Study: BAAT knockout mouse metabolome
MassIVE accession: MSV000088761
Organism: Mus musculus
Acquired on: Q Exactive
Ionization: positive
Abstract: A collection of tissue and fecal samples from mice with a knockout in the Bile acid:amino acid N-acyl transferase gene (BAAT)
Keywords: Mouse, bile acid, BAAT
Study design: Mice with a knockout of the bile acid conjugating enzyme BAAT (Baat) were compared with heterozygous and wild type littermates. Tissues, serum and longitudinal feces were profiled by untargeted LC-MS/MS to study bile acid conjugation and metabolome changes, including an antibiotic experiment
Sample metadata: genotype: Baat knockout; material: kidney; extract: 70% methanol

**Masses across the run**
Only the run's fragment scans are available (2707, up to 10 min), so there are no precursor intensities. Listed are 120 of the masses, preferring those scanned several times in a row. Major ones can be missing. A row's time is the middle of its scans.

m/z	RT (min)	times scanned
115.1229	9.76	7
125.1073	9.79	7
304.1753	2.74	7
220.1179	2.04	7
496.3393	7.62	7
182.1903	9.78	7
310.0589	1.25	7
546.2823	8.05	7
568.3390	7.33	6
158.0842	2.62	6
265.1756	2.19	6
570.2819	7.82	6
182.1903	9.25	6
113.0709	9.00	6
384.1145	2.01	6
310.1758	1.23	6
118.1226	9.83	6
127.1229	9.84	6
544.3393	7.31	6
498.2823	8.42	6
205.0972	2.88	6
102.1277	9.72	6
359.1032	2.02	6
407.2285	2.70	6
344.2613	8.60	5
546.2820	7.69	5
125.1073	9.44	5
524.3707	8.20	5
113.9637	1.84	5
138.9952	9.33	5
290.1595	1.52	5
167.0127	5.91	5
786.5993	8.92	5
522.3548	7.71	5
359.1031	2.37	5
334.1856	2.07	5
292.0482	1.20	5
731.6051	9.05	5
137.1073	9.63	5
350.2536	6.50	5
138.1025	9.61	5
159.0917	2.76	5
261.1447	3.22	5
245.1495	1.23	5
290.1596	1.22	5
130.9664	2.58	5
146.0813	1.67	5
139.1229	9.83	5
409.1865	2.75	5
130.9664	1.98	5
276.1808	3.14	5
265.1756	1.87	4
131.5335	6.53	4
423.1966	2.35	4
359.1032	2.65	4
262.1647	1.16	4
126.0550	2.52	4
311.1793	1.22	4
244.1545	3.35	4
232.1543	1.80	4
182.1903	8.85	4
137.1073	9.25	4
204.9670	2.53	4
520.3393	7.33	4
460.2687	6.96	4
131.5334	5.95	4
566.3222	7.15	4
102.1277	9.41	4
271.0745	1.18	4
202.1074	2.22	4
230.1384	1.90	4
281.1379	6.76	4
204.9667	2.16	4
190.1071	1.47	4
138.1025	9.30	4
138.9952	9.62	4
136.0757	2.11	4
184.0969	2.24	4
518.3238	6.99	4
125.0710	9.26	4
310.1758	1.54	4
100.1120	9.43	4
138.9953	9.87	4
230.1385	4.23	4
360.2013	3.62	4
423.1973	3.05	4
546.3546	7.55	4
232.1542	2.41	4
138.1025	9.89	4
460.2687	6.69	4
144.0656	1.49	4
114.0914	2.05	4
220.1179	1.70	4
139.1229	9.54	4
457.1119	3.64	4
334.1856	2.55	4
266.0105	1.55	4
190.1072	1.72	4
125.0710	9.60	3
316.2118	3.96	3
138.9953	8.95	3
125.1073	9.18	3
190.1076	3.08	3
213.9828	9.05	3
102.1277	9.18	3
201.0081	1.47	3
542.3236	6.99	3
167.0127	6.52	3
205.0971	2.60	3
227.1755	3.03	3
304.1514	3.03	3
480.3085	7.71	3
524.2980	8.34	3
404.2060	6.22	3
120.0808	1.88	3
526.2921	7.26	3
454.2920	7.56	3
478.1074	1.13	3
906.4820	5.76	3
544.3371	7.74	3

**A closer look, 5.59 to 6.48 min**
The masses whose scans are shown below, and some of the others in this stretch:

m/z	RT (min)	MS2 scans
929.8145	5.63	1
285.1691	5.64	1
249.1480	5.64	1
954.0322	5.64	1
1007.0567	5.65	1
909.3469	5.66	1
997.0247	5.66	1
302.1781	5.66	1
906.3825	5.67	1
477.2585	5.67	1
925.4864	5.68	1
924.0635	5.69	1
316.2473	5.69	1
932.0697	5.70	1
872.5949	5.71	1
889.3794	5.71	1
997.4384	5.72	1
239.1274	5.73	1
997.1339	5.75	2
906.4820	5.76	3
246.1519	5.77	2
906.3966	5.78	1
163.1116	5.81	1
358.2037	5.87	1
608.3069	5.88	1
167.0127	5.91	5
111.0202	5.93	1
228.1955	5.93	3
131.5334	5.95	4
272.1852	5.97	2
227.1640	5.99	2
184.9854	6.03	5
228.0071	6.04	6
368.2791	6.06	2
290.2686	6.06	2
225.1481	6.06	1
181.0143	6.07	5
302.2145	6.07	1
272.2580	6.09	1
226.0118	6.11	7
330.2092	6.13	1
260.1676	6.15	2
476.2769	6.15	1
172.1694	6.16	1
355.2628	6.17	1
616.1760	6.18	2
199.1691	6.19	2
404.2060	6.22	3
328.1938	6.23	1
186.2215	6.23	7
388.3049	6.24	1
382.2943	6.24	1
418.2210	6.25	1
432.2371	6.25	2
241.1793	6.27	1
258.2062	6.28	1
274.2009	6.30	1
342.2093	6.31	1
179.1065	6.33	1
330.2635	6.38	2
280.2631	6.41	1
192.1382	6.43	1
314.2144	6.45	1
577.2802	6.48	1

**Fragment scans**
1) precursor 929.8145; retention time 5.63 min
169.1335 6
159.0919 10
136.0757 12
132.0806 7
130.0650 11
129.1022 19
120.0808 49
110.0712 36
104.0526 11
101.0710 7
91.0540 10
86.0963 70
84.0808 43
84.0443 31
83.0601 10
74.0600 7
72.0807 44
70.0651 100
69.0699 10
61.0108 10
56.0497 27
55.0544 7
By mass alone: 169.1335 C9H17N2O+, 159.0919 C10H11N2+, 136.0757 C8H10NO+, 132.0806 C9H10N+, 130.0650 C9H8N+, 129.1022 C6H13N2O+, 120.0808 C8H10N+, 110.0712 C5H8N3+, 101.0710 C4H9N2O+, 91.0540 C7H7+, 86.0963 C5H12N+, 84.0808 C5H10N+, 84.0443 C4H6NO+, 83.0601 C4H7N2+, 74.0600 C3H8NO+, 72.0807 C4H10N+, 70.0651 C4H8N+, 69.0699 C5H9+, 56.0497 C3H6N+, 55.0544 C4H7+. Often a marker: 120.0808 (phenylalanine immonium), 110.0712 (histidine immonium), 86.0963 (leucine or isoleucine immonium); isomers are possible.

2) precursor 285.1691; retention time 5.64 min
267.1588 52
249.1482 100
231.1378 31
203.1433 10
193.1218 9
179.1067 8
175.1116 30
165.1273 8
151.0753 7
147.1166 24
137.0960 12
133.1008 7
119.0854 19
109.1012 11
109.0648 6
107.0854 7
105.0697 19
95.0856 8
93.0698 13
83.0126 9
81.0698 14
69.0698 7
Composition C15H25O5+; not identified further. Estimated probability 1.00.
Annotated peaks: 69.0698: C5H9+; 81.0698: C6H9+; 83.0126: C4H3O2+; 93.0698: C7H9+; 95.0856: C7H11+; 105.0697: C8H9+; 107.0854: C8H11+; 109.0648: C7H9O+; 109.1012: C8H13+; 119.0854: C9H11+; 133.1008: C10H13+; 137.0960: C9H13O+; 147.1166: C11H15+; 151.0753: C9H11O2+; 165.1273: C11H17O+; 175.1116: C12H15O+; 179.1067: C11H15O2+; 193.1218: C12H17O2+; 203.1433: C14H19O+; 231.1378: C15H19O2+; 249.1482: C15H21O3+; 267.1588: C15H23O4+

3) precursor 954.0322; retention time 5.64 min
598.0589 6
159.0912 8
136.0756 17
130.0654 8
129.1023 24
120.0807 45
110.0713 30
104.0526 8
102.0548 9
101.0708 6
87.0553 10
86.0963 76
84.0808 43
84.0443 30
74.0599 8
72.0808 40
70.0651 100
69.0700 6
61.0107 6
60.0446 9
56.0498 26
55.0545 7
By mass alone: 159.0912 C10H11N2+, 136.0756 C8H10NO+, 130.0654 C9H8N+, 129.1023 C6H13N2O+, 120.0807 C8H10N+, 110.0713 C5H8N3+, 102.0548 C4H8NO2+, 101.0708 C4H9N2O+, 87.0553 C3H7N2O+, 86.0963 C5H12N+, 84.0808 C5H10N+, 84.0443 C4H6NO+, 74.0599 C3H8NO+, 72.0808 C4H10N+, 70.0651 C4H8N+, 69.0700 C5H9+, 60.0446 C2H6NO+, 56.0498 C3H6N+, 55.0545 C4H7+. Often a marker: 136.0756 (tyrosine immonium), 120.0807 (phenylalanine immonium), 110.0713 (histidine immonium); isomers are possible.

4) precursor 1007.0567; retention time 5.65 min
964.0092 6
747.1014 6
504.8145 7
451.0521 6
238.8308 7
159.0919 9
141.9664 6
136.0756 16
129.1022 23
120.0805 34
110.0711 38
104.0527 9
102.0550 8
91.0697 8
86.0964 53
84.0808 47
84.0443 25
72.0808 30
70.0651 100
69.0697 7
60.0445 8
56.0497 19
By mass alone: 159.0919 C10H11N2+, 136.0756 C8H10NO+, 129.1022 C6H13N2O+, 120.0805 C8H10N+, 110.0711 C5H8N3+, 102.0550 C4H8NO2+, 86.0964 C5H12N+, 84.0808 C5H10N+, 84.0443 C4H6NO+, 72.0808 C4H10N+, 70.0651 C4H8N+, 69.0697 C5H9+, 60.0445 C2H6NO+, 56.0497 C3H6N+. Often a marker: 136.0756 (tyrosine immonium), 120.0805 (phenylalanine immonium), 110.0711 (histidine immonium); isomers are possible.

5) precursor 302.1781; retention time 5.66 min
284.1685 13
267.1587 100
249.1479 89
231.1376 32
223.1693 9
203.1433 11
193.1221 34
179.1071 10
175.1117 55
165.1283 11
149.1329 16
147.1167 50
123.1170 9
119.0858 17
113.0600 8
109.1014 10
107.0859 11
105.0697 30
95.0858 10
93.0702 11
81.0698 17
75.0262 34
Mass differences fit H2O to 284.1685. By mass alone: 149.1329 C11H17+, 123.1170 C9H15+, 113.0600 C6H9O2+, 109.1014 C8H13+, 107.0859 C8H11+, 95.0858 C7H11+, 93.0702 C7H9+, 81.0698 C6H9+.

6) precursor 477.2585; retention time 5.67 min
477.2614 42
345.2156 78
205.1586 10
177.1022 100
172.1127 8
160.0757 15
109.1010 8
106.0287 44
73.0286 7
Ion formula probably C25H37N2O7+. Estimated probability 0.50.
Annotated peaks: 73.0286: C3H5O2+; 106.0287: C6H4NO+; 109.1010: C8H13+; 160.0757: C10H10NO+; 172.1127: C12H14N+; 177.1022: C10H13N2O+; 205.1586: C14H21O+; 477.2614: C25H37N2O7+ precursor

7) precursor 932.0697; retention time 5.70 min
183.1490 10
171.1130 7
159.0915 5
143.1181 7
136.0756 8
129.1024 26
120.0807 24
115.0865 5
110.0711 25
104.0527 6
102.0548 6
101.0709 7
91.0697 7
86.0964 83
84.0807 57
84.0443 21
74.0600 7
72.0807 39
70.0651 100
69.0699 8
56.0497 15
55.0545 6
By mass alone: 171.1130 C8H15N2O2+, 143.1181 C7H15N2O+, 136.0756 C8H10NO+, 129.1024 C6H13N2O+, 120.0807 C8H10N+, 110.0711 C5H8N3+, 102.0548 C4H8NO2+, 101.0709 C4H9N2O+, 86.0964 C5H12N+, 84.0807 C5H10N+, 84.0443 C4H6NO+, 74.0600 C3H8NO+, 72.0807 C4H10N+, 70.0651 C4H8N+, 69.0699 C5H9+, 56.0497 C3H6N+, 55.0545 C4H7+. Often a marker: 120.0807 (phenylalanine immonium), 110.0711 (histidine immonium), 86.0964 (leucine or isoleucine immonium); isomers are possible.

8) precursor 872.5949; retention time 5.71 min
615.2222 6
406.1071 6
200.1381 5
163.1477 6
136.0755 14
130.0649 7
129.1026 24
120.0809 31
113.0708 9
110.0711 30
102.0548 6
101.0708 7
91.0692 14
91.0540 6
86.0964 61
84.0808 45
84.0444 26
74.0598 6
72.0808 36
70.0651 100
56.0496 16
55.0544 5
By mass alone: 163.1477 C12H19+, 136.0755 C8H10NO+, 130.0649 C9H8N+, 129.1026 C6H13N2O+, 120.0809 C8H10N+, 113.0708 C5H9N2O+, 110.0711 C5H8N3+, 102.0548 C4H8NO2+, 101.0708 C4H9N2O+, 91.0540 C7H7+, 86.0964 C5H12N+, 84.0808 C5H10N+, 84.0444 C4H6NO+, 74.0598 C3H8NO+, 72.0808 C4H10N+, 70.0651 C4H8N+, 56.0496 C3H6N+, 55.0544 C4H7+. Often a marker: 120.0809 (phenylalanine immonium), 110.0711 (histidine immonium), 86.0964 (leucine or isoleucine immonium); isomers are possible.

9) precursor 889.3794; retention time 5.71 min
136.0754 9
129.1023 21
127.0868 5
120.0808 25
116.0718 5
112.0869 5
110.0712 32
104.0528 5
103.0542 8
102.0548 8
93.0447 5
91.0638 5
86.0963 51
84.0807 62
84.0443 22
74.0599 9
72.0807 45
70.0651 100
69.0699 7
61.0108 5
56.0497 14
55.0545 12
By mass alone: 136.0754 C8H10NO+, 129.1023 C6H13N2O+, 127.0868 C6H11N2O+, 120.0808 C8H10N+, 110.0712 C5H8N3+, 103.0542 C8H7+, 102.0548 C4H8NO2+, 93.0447 C5H5N2+, 86.0963 C5H12N+, 84.0807 C5H10N+, 84.0443 C4H6NO+, 74.0599 C3H8NO+, 72.0807 C4H10N+, 70.0651 C4H8N+, 69.0699 C5H9+, 56.0497 C3H6N+, 55.0545 C4H7+. Often a marker: 120.0808 (phenylalanine immonium), 110.0712 (histidine immonium), 86.0963 (leucine or isoleucine immonium); isomers are possible.

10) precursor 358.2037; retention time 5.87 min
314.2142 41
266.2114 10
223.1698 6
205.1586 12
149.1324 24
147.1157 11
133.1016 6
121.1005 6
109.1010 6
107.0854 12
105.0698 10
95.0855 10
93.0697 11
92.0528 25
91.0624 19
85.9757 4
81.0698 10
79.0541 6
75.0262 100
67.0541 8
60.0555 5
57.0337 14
Mass differences fit CO2 to 314.2142. Formula candidates: C18H32NO4S+ 0.64. The first would be C18H31NO4S as [M+H]+. If C18H32NO4S+: assigned product ions: 314.2142 C17H32NO2S+, 266.2114 C16H28NO2+, 223.1698 C14H23O2+, 205.1586 C14H21O+, 149.1324 C11H17+, 133.1016 C10H13+, 121.1005 C9H13+, 109.1010 C8H13+, 107.0854 C8H11+, 105.0698 C8H9+, 95.0855 C7H11+, 93.0697 C7H9+, 92.0528 C3H10NS+, 81.0698 C6H9+, 79.0541 C6H7+, 75.0262 C3H7S+, 67.0541 C5H7+, 57.0337 C3H5O+.

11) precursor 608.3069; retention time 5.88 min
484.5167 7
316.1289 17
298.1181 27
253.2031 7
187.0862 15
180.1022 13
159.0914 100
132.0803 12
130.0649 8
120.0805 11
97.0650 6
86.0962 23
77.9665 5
Ion formula probably C32H42N5O7+. Estimated probability 0.75.
Annotated peaks: 86.0962: C5H12N+; 97.0650: C6H9O+; 120.0805: C8H10N+; 130.0649: C9H8N+; 132.0803: C9H10N+; 159.0914: C10H11N2+; 180.1022: C10H14NO2+; 187.0862: C11H11N2O+; 298.1181: C16H16N3O3+; 316.1289: C16H18N3O4+

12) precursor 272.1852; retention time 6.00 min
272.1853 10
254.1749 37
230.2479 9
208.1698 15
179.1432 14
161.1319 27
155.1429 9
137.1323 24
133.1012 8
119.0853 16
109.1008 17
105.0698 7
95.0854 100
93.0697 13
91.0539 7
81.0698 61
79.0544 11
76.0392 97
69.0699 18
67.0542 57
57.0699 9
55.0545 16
A weak lead: FA 12:1;O amide of glycine, C14H25NO4, [M+H]+. Estimated probability 0.65.
Annotated peaks: 55.0545: C4H7+; 57.0699: C4H9+; 67.0542: C5H7+; 69.0699: C5H9+; 76.0392: C2H6NO2+; 79.0544: C6H7+; 81.0698: C6H9+; 91.0539: C7H7+; 93.0697: C7H9+; 95.0854: C7H11+; 105.0698: C8H9+; 109.1008: C8H13+; 119.0853: C9H11+; 133.1012: C10H13+; 137.1323: C10H17+; 155.1429: C10H19O+; 161.1319: C12H17+; 179.1432: C12H19O+; 208.1698: C13H22NO+; 254.1749: C14H24NO3+; 272.1853: C14H26NO4+ precursor

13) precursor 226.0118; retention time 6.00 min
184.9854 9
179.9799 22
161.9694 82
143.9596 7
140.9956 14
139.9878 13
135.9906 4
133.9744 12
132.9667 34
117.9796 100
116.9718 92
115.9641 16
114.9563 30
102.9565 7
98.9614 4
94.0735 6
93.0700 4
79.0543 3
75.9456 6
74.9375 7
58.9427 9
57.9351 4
Reads as inorganic or metal-containing ion. Estimated probability 0.80.

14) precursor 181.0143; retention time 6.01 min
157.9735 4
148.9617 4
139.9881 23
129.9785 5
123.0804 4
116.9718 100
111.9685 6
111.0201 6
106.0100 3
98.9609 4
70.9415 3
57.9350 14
Reads as inorganic or metal-containing ion. Estimated probability 0.80.

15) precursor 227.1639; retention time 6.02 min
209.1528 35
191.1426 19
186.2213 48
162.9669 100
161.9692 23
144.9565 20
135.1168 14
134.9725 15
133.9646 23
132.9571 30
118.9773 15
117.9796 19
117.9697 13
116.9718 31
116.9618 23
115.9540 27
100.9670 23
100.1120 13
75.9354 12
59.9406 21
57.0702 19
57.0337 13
Likely formula C13H22O3 ([M+H]+, ion C13H23O3+). Much of the strong signal is not assigned to this ion.

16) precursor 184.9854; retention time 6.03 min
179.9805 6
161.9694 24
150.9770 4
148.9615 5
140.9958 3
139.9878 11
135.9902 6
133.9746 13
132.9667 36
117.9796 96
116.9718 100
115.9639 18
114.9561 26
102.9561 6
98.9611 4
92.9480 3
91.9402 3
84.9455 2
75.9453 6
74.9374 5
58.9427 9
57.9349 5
Reads as inorganic or metal-containing ion. Estimated probability 0.80.

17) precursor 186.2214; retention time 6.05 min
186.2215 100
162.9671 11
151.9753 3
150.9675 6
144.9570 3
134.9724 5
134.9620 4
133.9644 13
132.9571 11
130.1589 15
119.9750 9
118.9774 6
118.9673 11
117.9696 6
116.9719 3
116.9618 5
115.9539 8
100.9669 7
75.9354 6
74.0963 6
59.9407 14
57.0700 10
Composition C12H28N+; not identified further.

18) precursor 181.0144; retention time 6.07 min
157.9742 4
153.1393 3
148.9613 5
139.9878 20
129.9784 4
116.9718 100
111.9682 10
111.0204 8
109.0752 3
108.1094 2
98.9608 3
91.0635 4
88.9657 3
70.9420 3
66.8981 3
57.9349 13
Reads as inorganic or metal-containing ion. Estimated probability 0.80.

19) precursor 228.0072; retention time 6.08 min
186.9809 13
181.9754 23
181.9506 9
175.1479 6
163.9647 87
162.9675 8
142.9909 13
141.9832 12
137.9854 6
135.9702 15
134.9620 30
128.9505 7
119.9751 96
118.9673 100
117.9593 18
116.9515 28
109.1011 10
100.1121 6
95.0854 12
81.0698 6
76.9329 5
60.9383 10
Reads as inorganic or metal-containing ion. Estimated probability 0.80.

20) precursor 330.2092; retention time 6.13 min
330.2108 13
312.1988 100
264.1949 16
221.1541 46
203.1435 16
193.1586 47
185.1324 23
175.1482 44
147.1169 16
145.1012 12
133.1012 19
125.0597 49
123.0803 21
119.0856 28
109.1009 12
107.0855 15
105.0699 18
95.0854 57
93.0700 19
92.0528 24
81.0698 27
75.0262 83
Likely formula C17H31NO3S ([M+H]+, ion C17H32NO3S+). Estimated probability 0.86.
Annotated peaks: 75.0262: C3H7S+; 81.0698: C6H9+; 92.0528: C3H10NS+; 93.0700: C7H9+; 95.0854: C7H11+; 105.0699: C8H9+; 107.0855: C8H11+; 109.1009: C8H13+; 119.0856: C9H11+; 123.0803: C8H11O+; 125.0597: C7H9O2+; 133.1012: C10H13+; 145.1012: C11H13+; 147.1169: C11H15+; 175.1482: C13H19+; 185.1324: C14H17+; 193.1586: C13H21O+; 203.1435: C14H19O+; 221.1541: C14H21O2+; 264.1949: C16H26NO2+; 312.1988: C17H30NO2S+; 330.2108: C17H32NO3S+ precursor

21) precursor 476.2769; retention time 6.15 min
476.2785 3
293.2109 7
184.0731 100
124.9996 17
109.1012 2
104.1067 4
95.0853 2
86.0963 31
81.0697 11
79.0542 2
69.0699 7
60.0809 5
Level 3: LPC 15:3 | C23H42NO7P | [M+H]+.
Annotated peaks: 60.0809: C3H10N+; 69.0699: C5H9+; 81.0697: C6H9+; 86.0963: C5H12N+; 104.1067: C5H14NO+; 124.9996: C2H6O4P+; 184.0731: C5H15NO4P+; 293.2109: C18H29O3+; 476.2785: C23H43NO7P+ precursor

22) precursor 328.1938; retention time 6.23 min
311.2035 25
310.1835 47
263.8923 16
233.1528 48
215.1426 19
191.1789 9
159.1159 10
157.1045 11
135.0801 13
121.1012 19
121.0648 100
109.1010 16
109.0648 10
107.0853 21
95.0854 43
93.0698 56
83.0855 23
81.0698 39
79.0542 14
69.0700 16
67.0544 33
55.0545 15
Composition C17H30NO3S+; not identified further. Estimated probability 0.91.
Annotated peaks: 55.0545: C4H7+; 67.0544: C5H7+; 69.0700: C5H9+; 79.0542: C6H7+; 81.0698: C6H9+; 83.0855: C6H11+; 93.0698: C7H9+; 95.0854: C7H11+; 107.0853: C8H11+; 109.0648: C7H9O+; 109.1010: C8H13+; 121.0648: C8H9O+; 121.1012: C9H13+; 135.0801: C9H11O+; 157.1045: C9H17S+; 159.1159: C12H15+; 191.1789: C14H23+; 215.1426: C15H19O+; 233.1528: C15H21O2+; 310.1835: C17H28NO2S+

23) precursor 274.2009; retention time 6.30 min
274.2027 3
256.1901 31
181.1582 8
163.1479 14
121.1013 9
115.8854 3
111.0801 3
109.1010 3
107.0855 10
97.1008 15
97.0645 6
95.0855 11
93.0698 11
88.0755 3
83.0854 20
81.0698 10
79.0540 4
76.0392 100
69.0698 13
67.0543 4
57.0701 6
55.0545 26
Level 2: 3-hydroxylauroyl glycine | C14H27NO4 | [M+H]+ | CCCCCCCCCC(O)CC(=O)NCC(=O)O Chain, branch and double-bond positions are not determined.
Annotated peaks: 55.0545: C4H7+; 57.0701: C4H9+; 67.0543: C5H7+; 69.0698: C5H9+; 76.0392: C2H6NO2+; 79.0540: C6H7+; 81.0698: C6H9+; 83.0854: C6H11+; 88.0755: C4H10NO+; 93.0698: C7H9+; 95.0855: C7H11+; 97.0645: C6H9O+; 97.1008: C7H13+; 107.0855: C8H11+; 109.1010: C8H13+; 111.0801: C7H11O+; 121.1013: C9H13+; 163.1479: C12H19+; 181.1582: C12H21O+; 256.1901: C14H26NO3+; 274.2027: C14H28NO4+ precursor

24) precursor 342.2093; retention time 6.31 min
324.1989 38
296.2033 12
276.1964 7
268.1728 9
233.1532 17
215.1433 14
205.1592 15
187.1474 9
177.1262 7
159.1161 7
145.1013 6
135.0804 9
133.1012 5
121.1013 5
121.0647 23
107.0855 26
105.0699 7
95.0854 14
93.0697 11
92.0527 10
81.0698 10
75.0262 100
Likely formula C18H31NO3S ([M+H]+, ion C18H32NO3S+). Estimated probability 0.78.
Annotated peaks: 75.0262: C3H7S+; 81.0698: C6H9+; 92.0527: C3H10NS+; 93.0697: C7H9+; 95.0854: C7H11+; 105.0699: C8H9+; 107.0855: C8H11+; 121.0647: C8H9O+; 121.1013: C9H13+; 133.1012: C10H13+; 135.0804: C9H11O+; 145.1013: C11H13+; 159.1161: C12H15+; 187.1474: C14H19+; 205.1592: C14H21O+; 215.1433: C15H19O+; 233.1532: C15H21O2+; 268.1728: C15H26NOS+; 276.1964: C17H26NO2+; 296.2033: C17H30NOS+; 324.1989: C18H30NO2S+

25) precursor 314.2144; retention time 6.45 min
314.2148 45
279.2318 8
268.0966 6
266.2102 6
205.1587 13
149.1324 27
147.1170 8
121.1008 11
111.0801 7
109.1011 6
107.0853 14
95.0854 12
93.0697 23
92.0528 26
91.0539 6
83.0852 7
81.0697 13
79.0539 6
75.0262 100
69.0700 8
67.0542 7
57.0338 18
Likely formula C17H31NO2S ([M+H]+, ion C17H32NO2S+). Estimated probability 0.77.
Annotated peaks: 57.0338: C3H5O+; 67.0542: C5H7+; 69.0700: C5H9+; 75.0262: C3H7S+; 79.0539: C6H7+; 81.0697: C6H9+; 83.0852: C6H11+; 91.0539: C7H7+; 92.0528: C3H10NS+; 93.0697: C7H9+; 95.0854: C7H11+; 107.0853: C8H11+; 109.1011: C8H13+; 111.0801: C7H11O+; 121.1008: C9H13+; 147.1170: C11H15+; 149.1324: C11H17+; 205.1587: C14H21O+; 314.2148: C17H32NO2S+ precursor

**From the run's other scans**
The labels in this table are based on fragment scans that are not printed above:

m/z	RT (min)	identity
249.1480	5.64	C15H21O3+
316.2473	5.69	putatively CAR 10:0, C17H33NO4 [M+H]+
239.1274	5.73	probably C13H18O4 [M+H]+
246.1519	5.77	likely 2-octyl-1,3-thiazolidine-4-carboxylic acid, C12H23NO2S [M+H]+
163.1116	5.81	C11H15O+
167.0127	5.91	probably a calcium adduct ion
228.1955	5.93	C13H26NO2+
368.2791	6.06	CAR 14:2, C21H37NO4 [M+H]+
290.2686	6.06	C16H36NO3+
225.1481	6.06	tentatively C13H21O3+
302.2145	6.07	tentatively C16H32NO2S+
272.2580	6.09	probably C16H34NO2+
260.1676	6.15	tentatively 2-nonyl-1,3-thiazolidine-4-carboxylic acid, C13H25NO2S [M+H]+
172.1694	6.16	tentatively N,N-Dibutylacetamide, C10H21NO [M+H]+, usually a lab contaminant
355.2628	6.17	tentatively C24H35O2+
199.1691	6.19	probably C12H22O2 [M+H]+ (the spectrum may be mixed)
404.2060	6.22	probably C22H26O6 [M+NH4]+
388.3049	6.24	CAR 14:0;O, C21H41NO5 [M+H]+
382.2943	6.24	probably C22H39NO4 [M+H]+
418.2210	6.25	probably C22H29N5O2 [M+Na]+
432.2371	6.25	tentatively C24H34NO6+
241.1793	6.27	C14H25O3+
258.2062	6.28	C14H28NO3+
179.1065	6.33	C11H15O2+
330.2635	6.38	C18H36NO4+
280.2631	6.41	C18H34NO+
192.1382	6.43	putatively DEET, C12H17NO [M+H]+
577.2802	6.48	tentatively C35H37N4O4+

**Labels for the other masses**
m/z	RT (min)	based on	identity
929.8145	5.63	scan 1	not assigned
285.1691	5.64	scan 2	C15H25O5+
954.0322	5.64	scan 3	not assigned
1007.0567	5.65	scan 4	not assigned
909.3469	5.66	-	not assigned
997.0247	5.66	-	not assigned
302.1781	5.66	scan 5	not assigned
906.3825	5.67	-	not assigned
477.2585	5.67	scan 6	tentatively C25H37N2O7+
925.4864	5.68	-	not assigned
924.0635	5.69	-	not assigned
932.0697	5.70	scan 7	not assigned
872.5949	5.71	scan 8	not assigned
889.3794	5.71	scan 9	not assigned
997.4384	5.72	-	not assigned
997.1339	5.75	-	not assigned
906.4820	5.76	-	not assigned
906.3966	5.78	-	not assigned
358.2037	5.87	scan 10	not assigned
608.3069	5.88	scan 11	tentatively C32H42N5O7+
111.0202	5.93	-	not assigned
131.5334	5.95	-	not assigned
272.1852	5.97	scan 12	tentatively FA 12:1;O amide of glycine, C14H25NO4 [M+H]+
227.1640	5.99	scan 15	probably C13H22O3 [M+H]+ (the spectrum may be mixed)
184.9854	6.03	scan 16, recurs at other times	probably an inorganic or metal-containing ion (perhaps background, or a peak's tail)
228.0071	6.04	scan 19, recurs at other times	probably an inorganic or metal-containing ion (perhaps background, or a peak's tail)
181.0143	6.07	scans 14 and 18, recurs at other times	probably an inorganic or metal-containing ion (perhaps background, or a peak's tail)
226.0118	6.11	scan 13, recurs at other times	probably an inorganic or metal-containing ion (perhaps background, or a peak's tail)
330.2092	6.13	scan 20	probably C17H31NO3S [M+H]+
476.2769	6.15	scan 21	LPC 15:3, C23H42NO7P [M+H]+
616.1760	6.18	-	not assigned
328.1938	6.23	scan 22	C17H30NO3S+
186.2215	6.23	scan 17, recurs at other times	probably C12H28N+ (perhaps background, or a peak's tail)
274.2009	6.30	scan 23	putatively 3-hydroxylauroyl glycine or an isomer, C14H27NO4 [M+H]+
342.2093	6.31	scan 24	probably C18H31NO3S [M+H]+
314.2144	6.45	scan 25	probably C17H31NO2S [M+H]+